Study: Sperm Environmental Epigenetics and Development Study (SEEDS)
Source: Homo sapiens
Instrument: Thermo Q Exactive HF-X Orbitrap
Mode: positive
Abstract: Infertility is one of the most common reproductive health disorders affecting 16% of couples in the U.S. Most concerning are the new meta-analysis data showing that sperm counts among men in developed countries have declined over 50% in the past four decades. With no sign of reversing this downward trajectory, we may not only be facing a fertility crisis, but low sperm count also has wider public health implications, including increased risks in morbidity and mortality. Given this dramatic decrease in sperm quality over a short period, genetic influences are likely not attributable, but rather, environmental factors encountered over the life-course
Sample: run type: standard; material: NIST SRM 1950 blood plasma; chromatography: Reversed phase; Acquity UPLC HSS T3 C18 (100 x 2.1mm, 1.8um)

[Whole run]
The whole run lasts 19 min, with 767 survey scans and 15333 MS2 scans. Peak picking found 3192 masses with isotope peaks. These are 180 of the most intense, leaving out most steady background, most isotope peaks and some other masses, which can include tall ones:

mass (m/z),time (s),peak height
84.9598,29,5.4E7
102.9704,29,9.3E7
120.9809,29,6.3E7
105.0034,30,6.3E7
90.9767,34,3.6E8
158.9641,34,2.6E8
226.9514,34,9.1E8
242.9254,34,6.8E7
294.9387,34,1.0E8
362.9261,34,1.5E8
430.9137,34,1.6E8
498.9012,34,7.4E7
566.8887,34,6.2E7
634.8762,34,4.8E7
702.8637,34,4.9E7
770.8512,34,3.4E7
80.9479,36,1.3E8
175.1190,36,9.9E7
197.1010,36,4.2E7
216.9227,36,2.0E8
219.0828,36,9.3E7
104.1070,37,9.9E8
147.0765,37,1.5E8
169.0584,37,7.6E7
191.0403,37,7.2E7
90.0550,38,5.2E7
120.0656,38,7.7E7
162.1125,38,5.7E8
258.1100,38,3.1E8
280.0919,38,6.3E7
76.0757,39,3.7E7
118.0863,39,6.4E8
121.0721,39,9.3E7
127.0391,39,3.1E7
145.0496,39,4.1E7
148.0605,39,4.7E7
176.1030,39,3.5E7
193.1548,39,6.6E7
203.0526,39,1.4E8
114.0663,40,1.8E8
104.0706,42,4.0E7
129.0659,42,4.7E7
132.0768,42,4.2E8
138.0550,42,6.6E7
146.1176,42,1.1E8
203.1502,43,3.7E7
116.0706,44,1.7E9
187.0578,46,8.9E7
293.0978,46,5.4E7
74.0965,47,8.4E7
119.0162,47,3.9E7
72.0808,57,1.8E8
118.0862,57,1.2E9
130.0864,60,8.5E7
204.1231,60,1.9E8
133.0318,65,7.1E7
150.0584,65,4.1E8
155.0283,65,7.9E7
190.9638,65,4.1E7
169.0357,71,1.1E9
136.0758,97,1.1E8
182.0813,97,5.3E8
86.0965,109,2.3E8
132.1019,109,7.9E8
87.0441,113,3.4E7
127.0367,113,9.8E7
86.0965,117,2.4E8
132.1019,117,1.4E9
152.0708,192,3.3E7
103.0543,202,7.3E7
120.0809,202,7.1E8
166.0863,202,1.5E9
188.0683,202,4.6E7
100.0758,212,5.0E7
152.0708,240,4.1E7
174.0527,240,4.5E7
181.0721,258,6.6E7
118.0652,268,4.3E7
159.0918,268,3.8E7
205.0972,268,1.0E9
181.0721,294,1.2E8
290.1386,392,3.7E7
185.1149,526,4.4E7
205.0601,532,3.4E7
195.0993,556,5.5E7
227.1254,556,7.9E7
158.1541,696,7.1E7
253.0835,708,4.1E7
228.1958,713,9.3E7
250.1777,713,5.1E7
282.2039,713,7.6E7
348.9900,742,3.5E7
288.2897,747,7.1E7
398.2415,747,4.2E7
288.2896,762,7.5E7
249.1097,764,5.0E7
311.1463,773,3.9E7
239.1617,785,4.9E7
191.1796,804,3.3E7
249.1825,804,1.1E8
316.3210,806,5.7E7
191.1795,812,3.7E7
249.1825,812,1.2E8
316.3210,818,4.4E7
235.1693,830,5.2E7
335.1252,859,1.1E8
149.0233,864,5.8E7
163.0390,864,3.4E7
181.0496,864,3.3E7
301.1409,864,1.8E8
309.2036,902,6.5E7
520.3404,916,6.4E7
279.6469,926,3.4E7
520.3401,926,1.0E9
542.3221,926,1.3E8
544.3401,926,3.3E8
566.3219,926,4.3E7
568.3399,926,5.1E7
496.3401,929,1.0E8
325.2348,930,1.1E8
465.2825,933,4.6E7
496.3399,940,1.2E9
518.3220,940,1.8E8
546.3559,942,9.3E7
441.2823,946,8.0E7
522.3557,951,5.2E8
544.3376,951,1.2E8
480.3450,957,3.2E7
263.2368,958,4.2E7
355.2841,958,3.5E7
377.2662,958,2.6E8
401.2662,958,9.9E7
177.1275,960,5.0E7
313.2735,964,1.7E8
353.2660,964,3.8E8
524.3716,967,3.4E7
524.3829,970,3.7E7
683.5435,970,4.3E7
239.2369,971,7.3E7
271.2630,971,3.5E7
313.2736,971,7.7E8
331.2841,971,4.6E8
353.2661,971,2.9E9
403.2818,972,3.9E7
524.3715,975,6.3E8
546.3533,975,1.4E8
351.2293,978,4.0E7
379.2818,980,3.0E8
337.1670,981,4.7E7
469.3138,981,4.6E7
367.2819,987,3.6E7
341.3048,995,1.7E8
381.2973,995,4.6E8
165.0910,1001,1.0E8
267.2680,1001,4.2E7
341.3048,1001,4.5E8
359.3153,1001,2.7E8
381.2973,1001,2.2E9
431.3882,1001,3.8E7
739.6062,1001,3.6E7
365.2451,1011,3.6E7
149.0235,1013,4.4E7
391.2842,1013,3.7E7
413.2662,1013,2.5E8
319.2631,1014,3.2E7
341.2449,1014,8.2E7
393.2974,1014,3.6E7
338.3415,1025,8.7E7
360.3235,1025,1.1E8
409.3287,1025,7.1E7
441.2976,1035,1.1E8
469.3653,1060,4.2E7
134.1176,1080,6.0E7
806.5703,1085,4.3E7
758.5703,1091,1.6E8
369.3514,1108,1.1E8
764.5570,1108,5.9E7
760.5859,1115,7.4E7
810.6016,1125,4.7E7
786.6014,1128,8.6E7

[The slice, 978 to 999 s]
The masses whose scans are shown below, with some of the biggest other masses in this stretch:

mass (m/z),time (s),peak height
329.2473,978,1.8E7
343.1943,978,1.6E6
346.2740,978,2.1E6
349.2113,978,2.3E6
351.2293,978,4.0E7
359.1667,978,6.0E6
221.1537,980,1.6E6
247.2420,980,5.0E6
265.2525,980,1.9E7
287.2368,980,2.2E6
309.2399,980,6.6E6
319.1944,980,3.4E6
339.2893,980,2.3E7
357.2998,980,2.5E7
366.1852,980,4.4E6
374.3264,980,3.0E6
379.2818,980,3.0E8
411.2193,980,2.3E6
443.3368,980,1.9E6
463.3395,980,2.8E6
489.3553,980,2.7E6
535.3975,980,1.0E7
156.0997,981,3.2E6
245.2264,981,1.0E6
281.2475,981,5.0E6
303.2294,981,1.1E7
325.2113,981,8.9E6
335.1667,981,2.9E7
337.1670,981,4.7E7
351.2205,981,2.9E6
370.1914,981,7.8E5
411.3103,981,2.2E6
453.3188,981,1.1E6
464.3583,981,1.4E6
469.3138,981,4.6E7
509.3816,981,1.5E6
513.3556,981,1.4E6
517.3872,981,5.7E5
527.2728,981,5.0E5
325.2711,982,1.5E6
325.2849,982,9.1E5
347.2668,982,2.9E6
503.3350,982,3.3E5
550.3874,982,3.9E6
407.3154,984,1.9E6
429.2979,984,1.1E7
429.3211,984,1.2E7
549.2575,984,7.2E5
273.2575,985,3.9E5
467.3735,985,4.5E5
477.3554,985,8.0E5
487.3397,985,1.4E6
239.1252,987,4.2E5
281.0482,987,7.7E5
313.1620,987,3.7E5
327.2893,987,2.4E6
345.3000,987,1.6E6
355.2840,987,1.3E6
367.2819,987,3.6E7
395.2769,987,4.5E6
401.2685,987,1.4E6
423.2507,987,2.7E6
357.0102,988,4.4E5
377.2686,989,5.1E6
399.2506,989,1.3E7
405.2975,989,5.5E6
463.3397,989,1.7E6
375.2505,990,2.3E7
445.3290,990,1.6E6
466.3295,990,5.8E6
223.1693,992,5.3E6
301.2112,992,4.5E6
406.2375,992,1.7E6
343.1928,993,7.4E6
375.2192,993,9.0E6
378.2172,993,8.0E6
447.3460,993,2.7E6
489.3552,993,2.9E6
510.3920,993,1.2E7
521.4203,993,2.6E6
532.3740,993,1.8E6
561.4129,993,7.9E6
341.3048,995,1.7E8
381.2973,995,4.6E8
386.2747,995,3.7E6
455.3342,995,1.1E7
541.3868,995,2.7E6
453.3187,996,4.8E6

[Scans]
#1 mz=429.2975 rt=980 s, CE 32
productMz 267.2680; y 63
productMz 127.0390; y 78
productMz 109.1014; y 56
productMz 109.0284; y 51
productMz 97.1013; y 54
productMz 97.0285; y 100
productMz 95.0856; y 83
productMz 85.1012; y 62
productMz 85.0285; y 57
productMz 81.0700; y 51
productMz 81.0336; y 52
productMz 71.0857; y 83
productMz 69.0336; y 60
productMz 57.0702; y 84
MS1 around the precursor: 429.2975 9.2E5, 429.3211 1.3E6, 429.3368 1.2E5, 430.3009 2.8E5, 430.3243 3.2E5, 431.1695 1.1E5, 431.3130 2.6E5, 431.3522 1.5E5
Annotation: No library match. Tentative formulas, best first: C25H42NaO4+ 0.69. The first would be C25H42O4 as [M+Na]+. Assuming C25H42NaO4+: peaks explained: 267.2680 C18H35O+, 127.0390 C6H7O3+, 109.1014 C8H13+, 109.0284 C6H5O2+, 97.1013 C7H13+, 97.0285 C5H5O2+, 95.0856 C7H11+, 85.1012 C6H13+, 85.0285 C4H5O2+, 81.0700 C6H9+, 81.0336 C5H5O+, 71.0857 C5H11+, 69.0336 C4H5O+, 57.0702 C4H9+. The spectrum may be mixed.

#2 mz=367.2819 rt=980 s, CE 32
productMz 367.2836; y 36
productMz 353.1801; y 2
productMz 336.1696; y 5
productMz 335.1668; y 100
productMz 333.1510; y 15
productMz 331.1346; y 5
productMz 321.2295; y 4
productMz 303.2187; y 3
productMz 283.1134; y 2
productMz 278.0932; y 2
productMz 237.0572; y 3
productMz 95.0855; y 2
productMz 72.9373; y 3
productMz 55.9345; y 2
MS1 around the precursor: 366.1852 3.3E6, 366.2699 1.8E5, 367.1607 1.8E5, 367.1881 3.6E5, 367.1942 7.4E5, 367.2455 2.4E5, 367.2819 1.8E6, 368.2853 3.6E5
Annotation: Ion formula C20H40NaO4+; adduct and structure open. Another ion of the same compound would help confirm this. Some main peaks are unassigned, so the spectrum may be mixed.

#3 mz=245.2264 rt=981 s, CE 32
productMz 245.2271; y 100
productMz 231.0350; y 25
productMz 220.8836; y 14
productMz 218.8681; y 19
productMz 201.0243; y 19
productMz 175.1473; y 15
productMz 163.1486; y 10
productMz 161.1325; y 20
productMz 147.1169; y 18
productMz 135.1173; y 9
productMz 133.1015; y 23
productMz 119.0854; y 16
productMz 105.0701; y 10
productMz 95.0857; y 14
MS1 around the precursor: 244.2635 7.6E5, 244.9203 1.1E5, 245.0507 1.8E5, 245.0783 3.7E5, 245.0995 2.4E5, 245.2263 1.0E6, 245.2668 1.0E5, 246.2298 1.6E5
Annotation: Ion formula C18H29+; adduct and structure open. Another ion of the same compound would help confirm this. The spectrum may be mixed.
Peaks: 95.0857: C7H11+; 105.0701: C8H9+; 119.0854: C9H11+; 133.1015: C10H13+; 135.1173: C10H15+; 147.1169: C11H15+ loss of C7H14; 161.1325: C12H17+ loss of C6H12; 163.1486: C12H19+ loss of C6H10; 175.1473: C13H19+ loss of C5H10; 245.2271: C18H29+ (precursor)

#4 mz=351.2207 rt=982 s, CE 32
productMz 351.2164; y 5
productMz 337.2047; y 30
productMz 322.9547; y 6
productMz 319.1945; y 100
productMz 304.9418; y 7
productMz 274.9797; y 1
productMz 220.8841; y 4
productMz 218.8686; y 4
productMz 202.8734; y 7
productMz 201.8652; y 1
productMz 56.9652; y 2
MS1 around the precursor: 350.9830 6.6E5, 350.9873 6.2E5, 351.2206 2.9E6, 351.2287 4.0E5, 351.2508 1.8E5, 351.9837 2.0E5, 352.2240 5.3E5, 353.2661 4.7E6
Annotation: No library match. Tentative formulas, best first: C17H35O5S+ 0.21. Neutral losses: CH4O to 319.1945.

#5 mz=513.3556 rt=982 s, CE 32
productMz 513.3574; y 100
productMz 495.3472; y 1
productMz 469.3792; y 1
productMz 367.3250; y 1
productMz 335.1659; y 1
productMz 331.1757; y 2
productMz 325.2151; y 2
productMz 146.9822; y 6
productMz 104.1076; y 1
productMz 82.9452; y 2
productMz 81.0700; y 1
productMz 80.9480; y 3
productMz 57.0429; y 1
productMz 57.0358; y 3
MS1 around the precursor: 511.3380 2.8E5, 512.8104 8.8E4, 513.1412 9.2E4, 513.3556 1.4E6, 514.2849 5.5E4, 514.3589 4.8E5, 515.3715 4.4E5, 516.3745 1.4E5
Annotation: Best ion formula, uncertain: C30H50NaO5+. Another ion of the same compound would help confirm this.

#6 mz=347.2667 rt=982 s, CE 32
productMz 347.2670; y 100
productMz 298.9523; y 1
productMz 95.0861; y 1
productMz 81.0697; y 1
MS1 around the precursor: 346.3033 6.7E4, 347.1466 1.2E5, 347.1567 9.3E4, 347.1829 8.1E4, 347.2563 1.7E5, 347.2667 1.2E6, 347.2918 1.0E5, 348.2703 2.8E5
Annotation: Ion formula C19H36N2NaO2+; adduct and structure open. Likely class: Carboximidic acids and derivatives. Another ion of the same compound would help confirm this.
Peaks: 81.0697: C6H9+; 95.0861: C7H11+; 347.2670: C19H36N2NaO2+ (precursor)

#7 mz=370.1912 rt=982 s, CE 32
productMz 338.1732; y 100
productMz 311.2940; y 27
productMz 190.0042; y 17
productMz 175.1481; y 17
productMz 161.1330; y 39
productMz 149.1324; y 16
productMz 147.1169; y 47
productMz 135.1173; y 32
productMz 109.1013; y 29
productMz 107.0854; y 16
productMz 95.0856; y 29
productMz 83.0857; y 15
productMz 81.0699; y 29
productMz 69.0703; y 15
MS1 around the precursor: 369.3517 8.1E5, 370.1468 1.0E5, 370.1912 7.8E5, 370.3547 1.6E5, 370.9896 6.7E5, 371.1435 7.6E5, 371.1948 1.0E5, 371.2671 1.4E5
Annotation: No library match. Formula: undetermined. Low-mass fragments fit 161.1330 C12H17+, 149.1324 C11H17+, 147.1169 C11H15+, 135.1173 C10H15+, 109.1013 C8H13+, 107.0854 C8H11+, 95.0856 C7H11+, 83.0857 C6H11+, 81.0699 C6H9+, 69.0703 C5H9+.

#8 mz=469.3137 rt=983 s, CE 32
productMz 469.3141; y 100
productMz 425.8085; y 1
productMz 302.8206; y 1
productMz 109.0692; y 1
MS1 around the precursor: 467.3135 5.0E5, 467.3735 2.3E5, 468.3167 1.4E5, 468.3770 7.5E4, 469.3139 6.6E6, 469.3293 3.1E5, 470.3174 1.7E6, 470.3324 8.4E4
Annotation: Ion formula C24H46NaO7+; adduct and structure open. Another ion of the same compound would help confirm this.

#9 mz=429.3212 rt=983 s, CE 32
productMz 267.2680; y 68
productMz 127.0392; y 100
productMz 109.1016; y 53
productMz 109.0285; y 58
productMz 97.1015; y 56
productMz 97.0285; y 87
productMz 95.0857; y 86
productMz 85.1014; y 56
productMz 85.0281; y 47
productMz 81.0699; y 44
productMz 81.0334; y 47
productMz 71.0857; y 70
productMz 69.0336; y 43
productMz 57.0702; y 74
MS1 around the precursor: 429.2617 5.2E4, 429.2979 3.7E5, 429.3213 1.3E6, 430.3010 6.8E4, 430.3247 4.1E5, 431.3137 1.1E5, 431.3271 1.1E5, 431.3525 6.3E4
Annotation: Ion formula C24H45O6+; adduct and structure open.
Peaks: 57.0702: C4H9+; 69.0336: C4H5O+; 71.0857: C5H11+; 81.0334: C5H5O+; 81.0699: C6H9+; 85.0281: C4H5O2+; 85.1014: C6H13+; 95.0857: C7H11+; 97.0285: C5H5O2+; 97.1015: C7H13+; 109.0285: C6H5O2+; 109.1016: C8H13+; 127.0392: C6H7O3+; 267.2680: C18H35O+

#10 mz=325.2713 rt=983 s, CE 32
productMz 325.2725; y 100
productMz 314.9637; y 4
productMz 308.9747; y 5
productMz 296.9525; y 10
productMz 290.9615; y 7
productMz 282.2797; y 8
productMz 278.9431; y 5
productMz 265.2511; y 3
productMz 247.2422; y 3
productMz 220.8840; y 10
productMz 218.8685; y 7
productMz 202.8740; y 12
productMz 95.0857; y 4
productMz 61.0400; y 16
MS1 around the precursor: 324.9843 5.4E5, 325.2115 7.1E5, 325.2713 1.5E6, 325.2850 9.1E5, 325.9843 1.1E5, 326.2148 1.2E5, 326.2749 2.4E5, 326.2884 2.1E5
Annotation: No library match. Formula: undetermined. Low-mass fragments fit 95.0857 C7H11+. The spectrum may be mixed.

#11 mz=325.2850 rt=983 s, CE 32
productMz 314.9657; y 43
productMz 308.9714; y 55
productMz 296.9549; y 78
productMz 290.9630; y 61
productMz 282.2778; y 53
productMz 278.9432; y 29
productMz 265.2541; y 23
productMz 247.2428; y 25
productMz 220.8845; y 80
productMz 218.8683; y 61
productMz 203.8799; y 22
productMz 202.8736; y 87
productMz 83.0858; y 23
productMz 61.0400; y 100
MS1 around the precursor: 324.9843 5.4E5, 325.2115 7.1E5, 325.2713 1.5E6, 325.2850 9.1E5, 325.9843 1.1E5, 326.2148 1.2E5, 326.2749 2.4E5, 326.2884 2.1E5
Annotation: Ion formula C19H37N2O2+; adduct and structure open. This scan alone may not settle the call. The spectrum may be mixed.

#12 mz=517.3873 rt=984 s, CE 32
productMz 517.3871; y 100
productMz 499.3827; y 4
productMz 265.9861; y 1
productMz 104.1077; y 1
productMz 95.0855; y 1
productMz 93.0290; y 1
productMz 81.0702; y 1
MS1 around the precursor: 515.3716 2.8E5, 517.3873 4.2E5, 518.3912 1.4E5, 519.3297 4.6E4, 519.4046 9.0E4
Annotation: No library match. Formula: undetermined. Low-mass fragments fit 95.0855 C7H11+, 81.0702 C6H9+.

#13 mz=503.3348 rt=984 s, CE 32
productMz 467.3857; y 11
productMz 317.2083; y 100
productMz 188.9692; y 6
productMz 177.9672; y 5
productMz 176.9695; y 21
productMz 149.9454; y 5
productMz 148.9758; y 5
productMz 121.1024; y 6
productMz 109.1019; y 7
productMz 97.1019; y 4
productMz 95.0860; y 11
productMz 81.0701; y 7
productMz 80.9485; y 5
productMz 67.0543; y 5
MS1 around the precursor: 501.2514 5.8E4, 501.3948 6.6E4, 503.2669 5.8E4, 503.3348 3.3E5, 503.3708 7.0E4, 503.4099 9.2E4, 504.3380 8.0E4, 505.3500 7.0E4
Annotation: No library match. Formula: undetermined. Low-mass fragments fit 95.0860 C7H11+, 81.0701 C6H9+.

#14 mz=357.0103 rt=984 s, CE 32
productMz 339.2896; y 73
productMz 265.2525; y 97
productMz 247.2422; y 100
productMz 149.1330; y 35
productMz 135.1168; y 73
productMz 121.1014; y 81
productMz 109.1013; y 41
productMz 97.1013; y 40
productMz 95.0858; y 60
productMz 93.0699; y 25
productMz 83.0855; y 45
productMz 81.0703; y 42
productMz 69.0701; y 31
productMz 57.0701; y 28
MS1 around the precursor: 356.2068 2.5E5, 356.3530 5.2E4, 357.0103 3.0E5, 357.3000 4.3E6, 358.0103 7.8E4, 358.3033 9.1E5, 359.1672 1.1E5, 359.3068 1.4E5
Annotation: Likely inorganic or metal-containing ion. This scan alone may not settle the call. The spectrum may be mixed.

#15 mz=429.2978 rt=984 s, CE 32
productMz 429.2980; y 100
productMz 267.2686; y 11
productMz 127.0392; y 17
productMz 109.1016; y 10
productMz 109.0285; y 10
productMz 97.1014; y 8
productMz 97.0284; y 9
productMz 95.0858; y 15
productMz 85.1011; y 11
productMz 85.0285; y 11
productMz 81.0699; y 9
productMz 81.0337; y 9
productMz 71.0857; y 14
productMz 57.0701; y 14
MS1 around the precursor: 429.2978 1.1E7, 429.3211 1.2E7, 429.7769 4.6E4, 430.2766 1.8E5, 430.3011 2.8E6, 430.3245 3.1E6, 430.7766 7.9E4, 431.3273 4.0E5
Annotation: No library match. Tentative formulas, best first: C25H42NaO4+ 0.72. The first would be C25H42O4 as [M+Na]+. Assuming C25H42NaO4+: assigned product ions: 267.2686 C18H35O+, 127.0392 C6H7O3+, 109.1016 C8H13+, 109.0285 C6H5O2+, 97.1014 C7H13+, 97.0284 C5H5O2+, 95.0858 C7H11+, 85.1011 C6H13+, 85.0285 C4H5O2+, 81.0699 C6H9+, 81.0337 C5H5O+, 71.0857 C5H11+, 57.0701 C4H9+. The spectrum may be mixed.

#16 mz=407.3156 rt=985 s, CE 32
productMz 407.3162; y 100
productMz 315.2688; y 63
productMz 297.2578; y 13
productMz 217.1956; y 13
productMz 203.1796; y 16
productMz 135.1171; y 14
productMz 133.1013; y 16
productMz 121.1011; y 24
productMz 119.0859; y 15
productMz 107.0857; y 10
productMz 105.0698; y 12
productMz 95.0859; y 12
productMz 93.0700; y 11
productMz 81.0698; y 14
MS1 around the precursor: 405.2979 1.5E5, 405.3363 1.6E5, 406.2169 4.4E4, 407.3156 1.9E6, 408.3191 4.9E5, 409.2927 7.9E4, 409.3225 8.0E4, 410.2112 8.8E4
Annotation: C25H43O4+; most likely C25H42O4 as [M+H]+. No structure assigned.
Peaks: 81.0698: C6H9+; 93.0700: C7H9+; 95.0859: C7H11+; 105.0698: C8H9+; 107.0857: C8H11+; 119.0859: C9H11+; 121.1011: C9H13+; 133.1013: C10H13+; 135.1171: C10H15+; 203.1796: C15H23+; 217.1956: C16H25+; 297.2578: C22H33+; 315.2688: C22H35O+ loss of C3H8O3; 407.3162: C25H43O4+ (precursor)

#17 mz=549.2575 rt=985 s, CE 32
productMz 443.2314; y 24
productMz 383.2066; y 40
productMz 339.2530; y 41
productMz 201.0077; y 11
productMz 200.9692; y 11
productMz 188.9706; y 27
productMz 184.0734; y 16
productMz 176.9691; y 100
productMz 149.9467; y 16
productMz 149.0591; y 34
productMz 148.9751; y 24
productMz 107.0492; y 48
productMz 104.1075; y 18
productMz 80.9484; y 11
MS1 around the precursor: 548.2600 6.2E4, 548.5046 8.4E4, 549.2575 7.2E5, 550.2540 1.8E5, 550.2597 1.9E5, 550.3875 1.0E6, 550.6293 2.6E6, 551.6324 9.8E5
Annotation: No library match. Formula: undetermined. Low-mass fragments fit 107.0492 C7H7O+, 104.1075 C5H14NO+. Possible markers: 104.1075 (choline).

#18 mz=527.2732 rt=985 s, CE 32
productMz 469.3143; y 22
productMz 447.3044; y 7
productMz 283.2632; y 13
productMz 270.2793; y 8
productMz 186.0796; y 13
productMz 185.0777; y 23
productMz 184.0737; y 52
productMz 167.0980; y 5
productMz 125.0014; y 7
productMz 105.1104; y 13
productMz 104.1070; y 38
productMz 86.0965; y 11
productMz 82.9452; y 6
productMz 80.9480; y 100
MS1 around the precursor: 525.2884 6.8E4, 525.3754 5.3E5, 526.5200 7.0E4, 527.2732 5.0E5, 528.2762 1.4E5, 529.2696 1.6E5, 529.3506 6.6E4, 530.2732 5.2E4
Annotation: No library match. Formula: undetermined. Low-mass fragments fit 104.1070 C5H14NO+, 86.0965 C5H12N+. Possible markers: 104.1070 (choline).

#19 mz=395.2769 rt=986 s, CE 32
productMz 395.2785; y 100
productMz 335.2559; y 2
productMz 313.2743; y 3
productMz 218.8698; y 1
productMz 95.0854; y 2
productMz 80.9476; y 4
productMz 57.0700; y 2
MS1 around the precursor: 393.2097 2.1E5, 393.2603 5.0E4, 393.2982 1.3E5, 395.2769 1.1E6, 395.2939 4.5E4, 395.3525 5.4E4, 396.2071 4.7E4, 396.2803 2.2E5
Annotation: Best ion formula, uncertain: C21H40NaO5+. Another ion of the same compound would help confirm this.
Peaks: 57.0700: C4H9+; 95.0854: C7H11+; 313.2743: C19H37O3+ loss of C2H3NaO2; 335.2559: C19H36NaO3+ loss of C2H4O2; 395.2785: C21H40NaO5+ (precursor)

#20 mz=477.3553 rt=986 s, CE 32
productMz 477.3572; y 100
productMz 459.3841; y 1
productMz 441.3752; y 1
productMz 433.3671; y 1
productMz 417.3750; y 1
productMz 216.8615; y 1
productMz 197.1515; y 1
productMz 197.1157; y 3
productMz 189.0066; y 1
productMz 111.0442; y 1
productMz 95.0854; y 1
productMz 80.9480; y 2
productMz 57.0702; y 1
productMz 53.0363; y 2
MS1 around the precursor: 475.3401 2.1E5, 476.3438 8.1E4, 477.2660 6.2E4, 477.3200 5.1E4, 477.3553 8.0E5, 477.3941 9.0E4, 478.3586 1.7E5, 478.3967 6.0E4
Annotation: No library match. Formula: undetermined. Low-mass fragments fit 111.0442 C6H7O2+, 95.0854 C7H11+, 57.0702 C4H9+.

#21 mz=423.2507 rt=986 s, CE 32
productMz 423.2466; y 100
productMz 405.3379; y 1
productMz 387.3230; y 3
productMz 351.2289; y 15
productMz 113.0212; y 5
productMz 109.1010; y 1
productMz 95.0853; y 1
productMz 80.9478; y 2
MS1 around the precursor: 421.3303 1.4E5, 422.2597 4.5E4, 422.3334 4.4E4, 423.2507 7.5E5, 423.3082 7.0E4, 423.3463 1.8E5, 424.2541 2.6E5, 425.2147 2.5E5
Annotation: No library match. Tentative formulas, best first: C25H36NaO4+ 0.46. Low-mass fragments fit 95.0853 C7H11+.

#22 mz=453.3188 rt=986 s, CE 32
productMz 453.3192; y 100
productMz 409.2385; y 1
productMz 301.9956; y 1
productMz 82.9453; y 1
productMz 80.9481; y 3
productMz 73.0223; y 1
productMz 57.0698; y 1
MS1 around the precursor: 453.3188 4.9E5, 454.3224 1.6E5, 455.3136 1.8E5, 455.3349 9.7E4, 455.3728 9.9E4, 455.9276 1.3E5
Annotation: Ion formula C24H46NaO6+; adduct and structure open. Another ion of the same compound would help confirm this.

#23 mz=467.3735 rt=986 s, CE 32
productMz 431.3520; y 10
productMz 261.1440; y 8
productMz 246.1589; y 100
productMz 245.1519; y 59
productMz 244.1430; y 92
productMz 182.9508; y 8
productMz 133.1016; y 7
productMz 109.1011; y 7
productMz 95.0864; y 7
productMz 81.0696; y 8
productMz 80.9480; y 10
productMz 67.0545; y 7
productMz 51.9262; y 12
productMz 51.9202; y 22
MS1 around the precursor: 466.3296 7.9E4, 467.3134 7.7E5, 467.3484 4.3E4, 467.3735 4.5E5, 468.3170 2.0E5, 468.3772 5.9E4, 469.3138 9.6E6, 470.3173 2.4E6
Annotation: Best ion formula, uncertain: C28H51O5+. Another ion of the same compound would help confirm this. The spectrum may be mixed.

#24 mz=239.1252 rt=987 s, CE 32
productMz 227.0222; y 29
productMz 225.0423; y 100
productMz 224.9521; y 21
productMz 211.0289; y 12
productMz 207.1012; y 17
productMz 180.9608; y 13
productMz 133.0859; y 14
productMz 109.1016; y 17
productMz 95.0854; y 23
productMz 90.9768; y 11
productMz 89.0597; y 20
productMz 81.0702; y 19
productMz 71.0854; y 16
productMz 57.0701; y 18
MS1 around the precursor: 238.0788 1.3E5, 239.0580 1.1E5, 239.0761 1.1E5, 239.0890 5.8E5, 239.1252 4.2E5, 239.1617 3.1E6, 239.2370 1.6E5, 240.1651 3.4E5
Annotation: Likely metal adduct ion. The spectrum may be mixed.

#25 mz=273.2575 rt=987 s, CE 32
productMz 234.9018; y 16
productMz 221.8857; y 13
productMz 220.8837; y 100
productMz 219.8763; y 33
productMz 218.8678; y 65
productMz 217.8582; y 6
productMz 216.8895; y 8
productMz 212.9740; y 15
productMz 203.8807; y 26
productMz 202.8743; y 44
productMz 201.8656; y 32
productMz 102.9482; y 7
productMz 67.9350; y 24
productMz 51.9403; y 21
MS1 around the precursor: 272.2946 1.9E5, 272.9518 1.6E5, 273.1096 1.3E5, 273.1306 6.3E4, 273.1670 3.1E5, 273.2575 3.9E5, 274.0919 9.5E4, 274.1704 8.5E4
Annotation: Ion formula C20H33+; adduct and structure open. This scan alone may not settle the call. Some main peaks are unassigned, so the spectrum may be mixed. The spectrum may be mixed.

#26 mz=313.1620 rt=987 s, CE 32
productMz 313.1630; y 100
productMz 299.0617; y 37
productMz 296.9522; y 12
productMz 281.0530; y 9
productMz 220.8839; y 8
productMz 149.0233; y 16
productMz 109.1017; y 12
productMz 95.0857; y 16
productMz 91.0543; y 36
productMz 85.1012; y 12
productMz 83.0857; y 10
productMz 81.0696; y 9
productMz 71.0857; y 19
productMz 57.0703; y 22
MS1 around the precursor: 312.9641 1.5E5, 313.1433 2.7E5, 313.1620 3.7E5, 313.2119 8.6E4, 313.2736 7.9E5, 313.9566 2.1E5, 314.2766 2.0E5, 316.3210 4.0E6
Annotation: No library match. Formula: undetermined. Low-mass fragments fit 109.1017 C8H13+, 95.0857 C7H11+, 91.0543 C7H7+, 85.1012 C6H13+, 83.0857 C6H11+, 81.0696 C6H9+, 71.0857 C5H11+, 57.0703 C4H9+. Possible markers: 91.0543 (benzyl or tropylium). The spectrum may be mixed.

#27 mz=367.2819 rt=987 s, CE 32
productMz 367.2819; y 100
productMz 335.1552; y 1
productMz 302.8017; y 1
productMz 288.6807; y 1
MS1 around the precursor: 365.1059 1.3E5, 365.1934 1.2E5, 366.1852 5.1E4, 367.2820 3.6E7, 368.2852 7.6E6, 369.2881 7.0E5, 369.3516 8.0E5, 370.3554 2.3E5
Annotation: Ion formula C20H40NaO4+; adduct and structure open. Another ion of the same compound would help confirm this.

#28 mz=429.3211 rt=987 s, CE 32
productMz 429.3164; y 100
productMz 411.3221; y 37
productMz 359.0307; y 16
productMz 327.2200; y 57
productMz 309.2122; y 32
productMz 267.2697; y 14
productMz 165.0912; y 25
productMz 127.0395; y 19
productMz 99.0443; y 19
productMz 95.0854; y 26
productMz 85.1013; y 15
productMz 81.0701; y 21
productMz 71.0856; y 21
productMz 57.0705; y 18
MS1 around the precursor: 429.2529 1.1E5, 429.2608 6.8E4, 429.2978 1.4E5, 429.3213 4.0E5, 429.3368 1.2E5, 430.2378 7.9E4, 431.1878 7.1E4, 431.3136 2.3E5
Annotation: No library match. Formula: undetermined. Low-mass fragments fit 127.0395 C6H7O3+, 99.0443 C5H7O2+, 95.0854 C7H11+, 85.1013 C6H13+, 81.0701 C6H9+, 71.0856 C5H11+. The spectrum may be mixed.

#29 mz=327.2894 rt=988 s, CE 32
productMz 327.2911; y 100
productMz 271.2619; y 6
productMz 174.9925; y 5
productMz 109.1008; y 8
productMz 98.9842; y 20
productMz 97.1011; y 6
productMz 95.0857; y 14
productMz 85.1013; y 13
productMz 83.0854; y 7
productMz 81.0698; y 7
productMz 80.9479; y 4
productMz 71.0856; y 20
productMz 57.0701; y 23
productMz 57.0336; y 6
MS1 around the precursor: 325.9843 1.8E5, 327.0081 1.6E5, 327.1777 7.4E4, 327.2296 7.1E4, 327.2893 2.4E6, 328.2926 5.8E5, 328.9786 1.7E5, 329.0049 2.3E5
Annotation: Ion formula C20H39O3+; adduct and structure open. Likely class: Glycerolipids.
Peaks: 57.0336: C3H5O+; 57.0701: C4H9+; 71.0856: C5H11+; 81.0698: C6H9+; 83.0854: C6H11+; 85.1013: C6H13+; 95.0857: C7H11+; 97.1011: C7H13+; 109.1008: C8H13+; 327.2911: C20H39O3+ (precursor)

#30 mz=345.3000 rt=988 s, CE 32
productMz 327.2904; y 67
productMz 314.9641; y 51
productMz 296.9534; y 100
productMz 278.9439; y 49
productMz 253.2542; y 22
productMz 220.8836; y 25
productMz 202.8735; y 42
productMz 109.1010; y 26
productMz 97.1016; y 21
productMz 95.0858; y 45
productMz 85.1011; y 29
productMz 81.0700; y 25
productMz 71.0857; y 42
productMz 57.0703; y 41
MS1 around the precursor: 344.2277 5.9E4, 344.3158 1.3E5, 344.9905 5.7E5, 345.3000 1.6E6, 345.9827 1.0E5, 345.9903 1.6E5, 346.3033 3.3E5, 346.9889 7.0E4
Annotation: Ion formula C20H41O4+; adduct and structure open. Some main peaks are unassigned, so the spectrum may be mixed.

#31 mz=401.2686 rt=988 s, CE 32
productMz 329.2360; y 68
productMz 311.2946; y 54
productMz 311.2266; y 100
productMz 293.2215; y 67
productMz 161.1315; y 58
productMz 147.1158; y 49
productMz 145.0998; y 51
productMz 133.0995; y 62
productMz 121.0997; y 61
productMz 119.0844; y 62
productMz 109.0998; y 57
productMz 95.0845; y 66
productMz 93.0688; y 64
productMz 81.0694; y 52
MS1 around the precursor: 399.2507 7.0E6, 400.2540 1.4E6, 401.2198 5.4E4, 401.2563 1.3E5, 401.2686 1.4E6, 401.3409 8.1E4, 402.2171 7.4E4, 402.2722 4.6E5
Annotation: Ion formula C25H37O4+; adduct and structure open. This scan alone may not settle the call.

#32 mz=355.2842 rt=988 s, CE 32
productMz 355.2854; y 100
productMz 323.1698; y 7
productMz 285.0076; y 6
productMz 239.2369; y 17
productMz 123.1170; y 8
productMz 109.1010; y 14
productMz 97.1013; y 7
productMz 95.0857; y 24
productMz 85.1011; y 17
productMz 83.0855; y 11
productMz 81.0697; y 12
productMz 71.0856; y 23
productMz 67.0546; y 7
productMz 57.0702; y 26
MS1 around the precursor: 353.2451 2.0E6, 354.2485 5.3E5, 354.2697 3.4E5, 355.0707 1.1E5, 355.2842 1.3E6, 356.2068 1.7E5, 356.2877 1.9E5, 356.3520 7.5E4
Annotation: Ion formula C21H39O4+; adduct and structure open.
Peaks: 57.0702: C4H9+; 67.0546: C5H7+; 71.0856: C5H11+; 81.0697: C6H9+; 83.0855: C6H11+; 85.1011: C6H13+; 95.0857: C7H11+; 97.1013: C7H13+; 109.1010: C8H13+; 123.1170: C9H15+; 239.2369: C16H31O+; 355.2854: C21H39O4+ (precursor)

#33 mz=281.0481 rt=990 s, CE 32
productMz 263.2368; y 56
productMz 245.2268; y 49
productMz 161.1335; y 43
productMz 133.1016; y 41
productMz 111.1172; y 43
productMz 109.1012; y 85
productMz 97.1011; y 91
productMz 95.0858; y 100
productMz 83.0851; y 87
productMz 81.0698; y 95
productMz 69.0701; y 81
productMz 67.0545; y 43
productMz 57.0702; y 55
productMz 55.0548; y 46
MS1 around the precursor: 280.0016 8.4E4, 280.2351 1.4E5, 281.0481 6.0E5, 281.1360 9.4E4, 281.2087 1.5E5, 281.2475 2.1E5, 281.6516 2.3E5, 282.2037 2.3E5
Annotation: Likely inorganic or metal-containing ion. This scan alone may not settle the call. The spectrum may be mixed.

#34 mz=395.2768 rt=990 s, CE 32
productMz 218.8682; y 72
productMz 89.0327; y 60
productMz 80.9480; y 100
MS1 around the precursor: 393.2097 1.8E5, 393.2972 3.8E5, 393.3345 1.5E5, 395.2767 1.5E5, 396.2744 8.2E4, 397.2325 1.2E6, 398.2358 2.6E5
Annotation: Ion formula C21H40NaO5+; adduct and structure open. Another ion of the same compound would help confirm this.

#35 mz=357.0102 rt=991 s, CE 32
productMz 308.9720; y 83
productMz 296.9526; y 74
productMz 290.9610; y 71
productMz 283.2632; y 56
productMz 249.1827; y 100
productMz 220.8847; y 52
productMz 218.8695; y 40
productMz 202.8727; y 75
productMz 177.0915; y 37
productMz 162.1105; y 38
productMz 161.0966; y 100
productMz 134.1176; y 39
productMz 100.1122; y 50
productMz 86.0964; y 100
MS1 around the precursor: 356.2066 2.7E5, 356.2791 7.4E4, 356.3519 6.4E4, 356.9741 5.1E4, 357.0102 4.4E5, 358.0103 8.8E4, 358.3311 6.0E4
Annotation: Likely inorganic or metal-containing ion.

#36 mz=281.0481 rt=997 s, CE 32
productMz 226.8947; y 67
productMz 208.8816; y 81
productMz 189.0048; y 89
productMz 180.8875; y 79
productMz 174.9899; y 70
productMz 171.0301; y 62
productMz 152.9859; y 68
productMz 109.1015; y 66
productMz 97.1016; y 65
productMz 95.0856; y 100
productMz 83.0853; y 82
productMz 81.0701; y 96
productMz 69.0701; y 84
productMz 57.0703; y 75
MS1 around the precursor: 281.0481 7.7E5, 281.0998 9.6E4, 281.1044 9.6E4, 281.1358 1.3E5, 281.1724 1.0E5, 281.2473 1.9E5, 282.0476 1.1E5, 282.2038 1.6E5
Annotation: Likely inorganic or metal-containing ion. This scan alone may not settle the call.

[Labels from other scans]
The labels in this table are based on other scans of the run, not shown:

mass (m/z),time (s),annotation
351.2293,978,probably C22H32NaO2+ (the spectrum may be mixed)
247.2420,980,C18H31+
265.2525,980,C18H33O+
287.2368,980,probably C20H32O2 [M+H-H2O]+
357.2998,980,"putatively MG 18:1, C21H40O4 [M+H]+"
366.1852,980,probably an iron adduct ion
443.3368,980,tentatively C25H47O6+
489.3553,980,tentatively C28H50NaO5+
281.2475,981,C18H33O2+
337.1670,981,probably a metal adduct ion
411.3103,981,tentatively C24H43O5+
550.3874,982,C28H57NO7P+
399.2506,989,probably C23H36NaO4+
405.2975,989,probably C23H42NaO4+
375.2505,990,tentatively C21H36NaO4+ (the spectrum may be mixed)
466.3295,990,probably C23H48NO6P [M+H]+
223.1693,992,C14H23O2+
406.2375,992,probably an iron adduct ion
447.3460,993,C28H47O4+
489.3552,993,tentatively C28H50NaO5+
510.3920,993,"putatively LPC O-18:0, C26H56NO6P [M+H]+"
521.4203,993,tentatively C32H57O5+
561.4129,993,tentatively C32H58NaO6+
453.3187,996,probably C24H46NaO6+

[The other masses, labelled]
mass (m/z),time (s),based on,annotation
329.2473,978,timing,probably [M+H]+ of the molecule that gives 351.2293 (C22H32O2)
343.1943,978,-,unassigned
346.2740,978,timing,probably [M+NH4]+ of the molecule that gives 351.2293 (C22H32O2)
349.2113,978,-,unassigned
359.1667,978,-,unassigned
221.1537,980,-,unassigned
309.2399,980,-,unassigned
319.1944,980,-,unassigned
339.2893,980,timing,probably [M+H-H2O]+ of the molecule that gives 357.2998 (putatively MG 18:1)
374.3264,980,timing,probably [M+NH4]+ of the molecule that gives 357.2998 (putatively MG 18:1)
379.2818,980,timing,probably [M+Na]+ of the molecule that gives 357.2998 (putatively MG 18:1)
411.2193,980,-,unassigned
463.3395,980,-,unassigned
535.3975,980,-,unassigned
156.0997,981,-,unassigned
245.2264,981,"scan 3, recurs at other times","probably C18H29+ (the spectrum may be mixed) (perhaps background, or a peak's tail)"
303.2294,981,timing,probably [M+Na]+ of the molecule that gives 281.2475 (C18H32O2)
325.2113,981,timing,probably [M+2Na-H]+ of the molecule that gives 281.2475 (C18H32O2)
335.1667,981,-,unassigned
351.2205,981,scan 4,unassigned
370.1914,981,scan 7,unassigned
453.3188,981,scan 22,probably C24H46NaO6+
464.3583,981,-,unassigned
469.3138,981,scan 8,probably C24H46NaO7+
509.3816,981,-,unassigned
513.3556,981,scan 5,tentatively C30H50NaO5+
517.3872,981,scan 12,unassigned
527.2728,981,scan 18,unassigned
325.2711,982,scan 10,unassigned
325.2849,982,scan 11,probably C19H37N2O2+ (the spectrum may be mixed)
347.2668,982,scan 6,probably C19H36N2NaO2+
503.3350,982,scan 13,unassigned
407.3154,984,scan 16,probably C25H42O4 [M+H]+
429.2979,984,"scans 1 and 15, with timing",probably [M+Na]+ of the molecule that gives 407.3154 (C25H42O4)
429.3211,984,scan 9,C24H45O6+
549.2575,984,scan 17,unassigned
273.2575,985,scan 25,probably C20H33+ (the spectrum may be mixed)
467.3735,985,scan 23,tentatively C28H51O5+ (the spectrum may be mixed)
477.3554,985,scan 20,unassigned
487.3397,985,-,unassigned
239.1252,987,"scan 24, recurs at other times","probably a metal adduct ion (perhaps background, or a peak's tail)"
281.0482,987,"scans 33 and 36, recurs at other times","probably an inorganic or metal-containing ion (perhaps background, or a peak's tail)"
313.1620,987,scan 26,unassigned
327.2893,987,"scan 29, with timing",probably [M+H-H2O]+ of the molecule that gives 345.3000 (C20H40O4)
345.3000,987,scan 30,"probably C20H41O4+ (the spectrum may be mixed), which with 367.2819 and 327.2893 fits [M+H]+ of C20H40O4"
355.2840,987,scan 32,C21H39O4+
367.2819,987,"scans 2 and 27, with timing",probably [M+Na]+ of the molecule that gives 345.3000 (C20H40O4)
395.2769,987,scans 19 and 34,tentatively C21H40NaO5+
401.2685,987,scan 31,probably C25H37O4+
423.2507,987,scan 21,unassigned
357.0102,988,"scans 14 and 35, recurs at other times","probably an inorganic or metal-containing ion (perhaps background, or a peak's tail)"
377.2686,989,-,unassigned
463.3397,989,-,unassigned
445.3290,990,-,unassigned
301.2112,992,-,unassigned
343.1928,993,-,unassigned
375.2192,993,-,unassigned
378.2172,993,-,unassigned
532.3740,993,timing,probably [M+Na]+ of the molecule that gives 510.3920 (putatively LPC O-18:0)
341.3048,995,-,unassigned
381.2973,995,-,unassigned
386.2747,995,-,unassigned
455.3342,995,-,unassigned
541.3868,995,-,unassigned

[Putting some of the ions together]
- At 978 s, 3 masses probably come from one molecule, C22H32O2: 351.2293 [M+Na]+, 329.2473 [M+H]+ and 346.2740 [M+NH4]+.
- At 980 s, 4 masses probably come from one molecule, putatively MG 18:1 (C21H40O4): 357.2998 [M+H]+, 379.2818 [M+Na]+, 374.3264 [M+NH4]+ and 339.2893 [M+H-H2O]+.
- At 981 s, 3 masses probably come from one molecule, C18H32O2: 281.2475 [M+H]+, 303.2294 [M+Na]+ and 325.2113 [M+2Na-H]+.
- At 984 s, 2 masses probably come from one molecule, C25H42O4: 407.3154 [M+H]+ and 429.2979 [M+Na]+.
- At 987 s, 3 masses probably come from one molecule, C20H40O4: 345.3000 [M+H]+, 367.2819 [M+Na]+ and 327.2893 [M+H-H2O]+.
- At 993 s, 2 masses probably come from one molecule, putatively LPC O-18:0 (C26H56NO6P): 510.3920 [M+H]+ and 532.3740 [M+Na]+.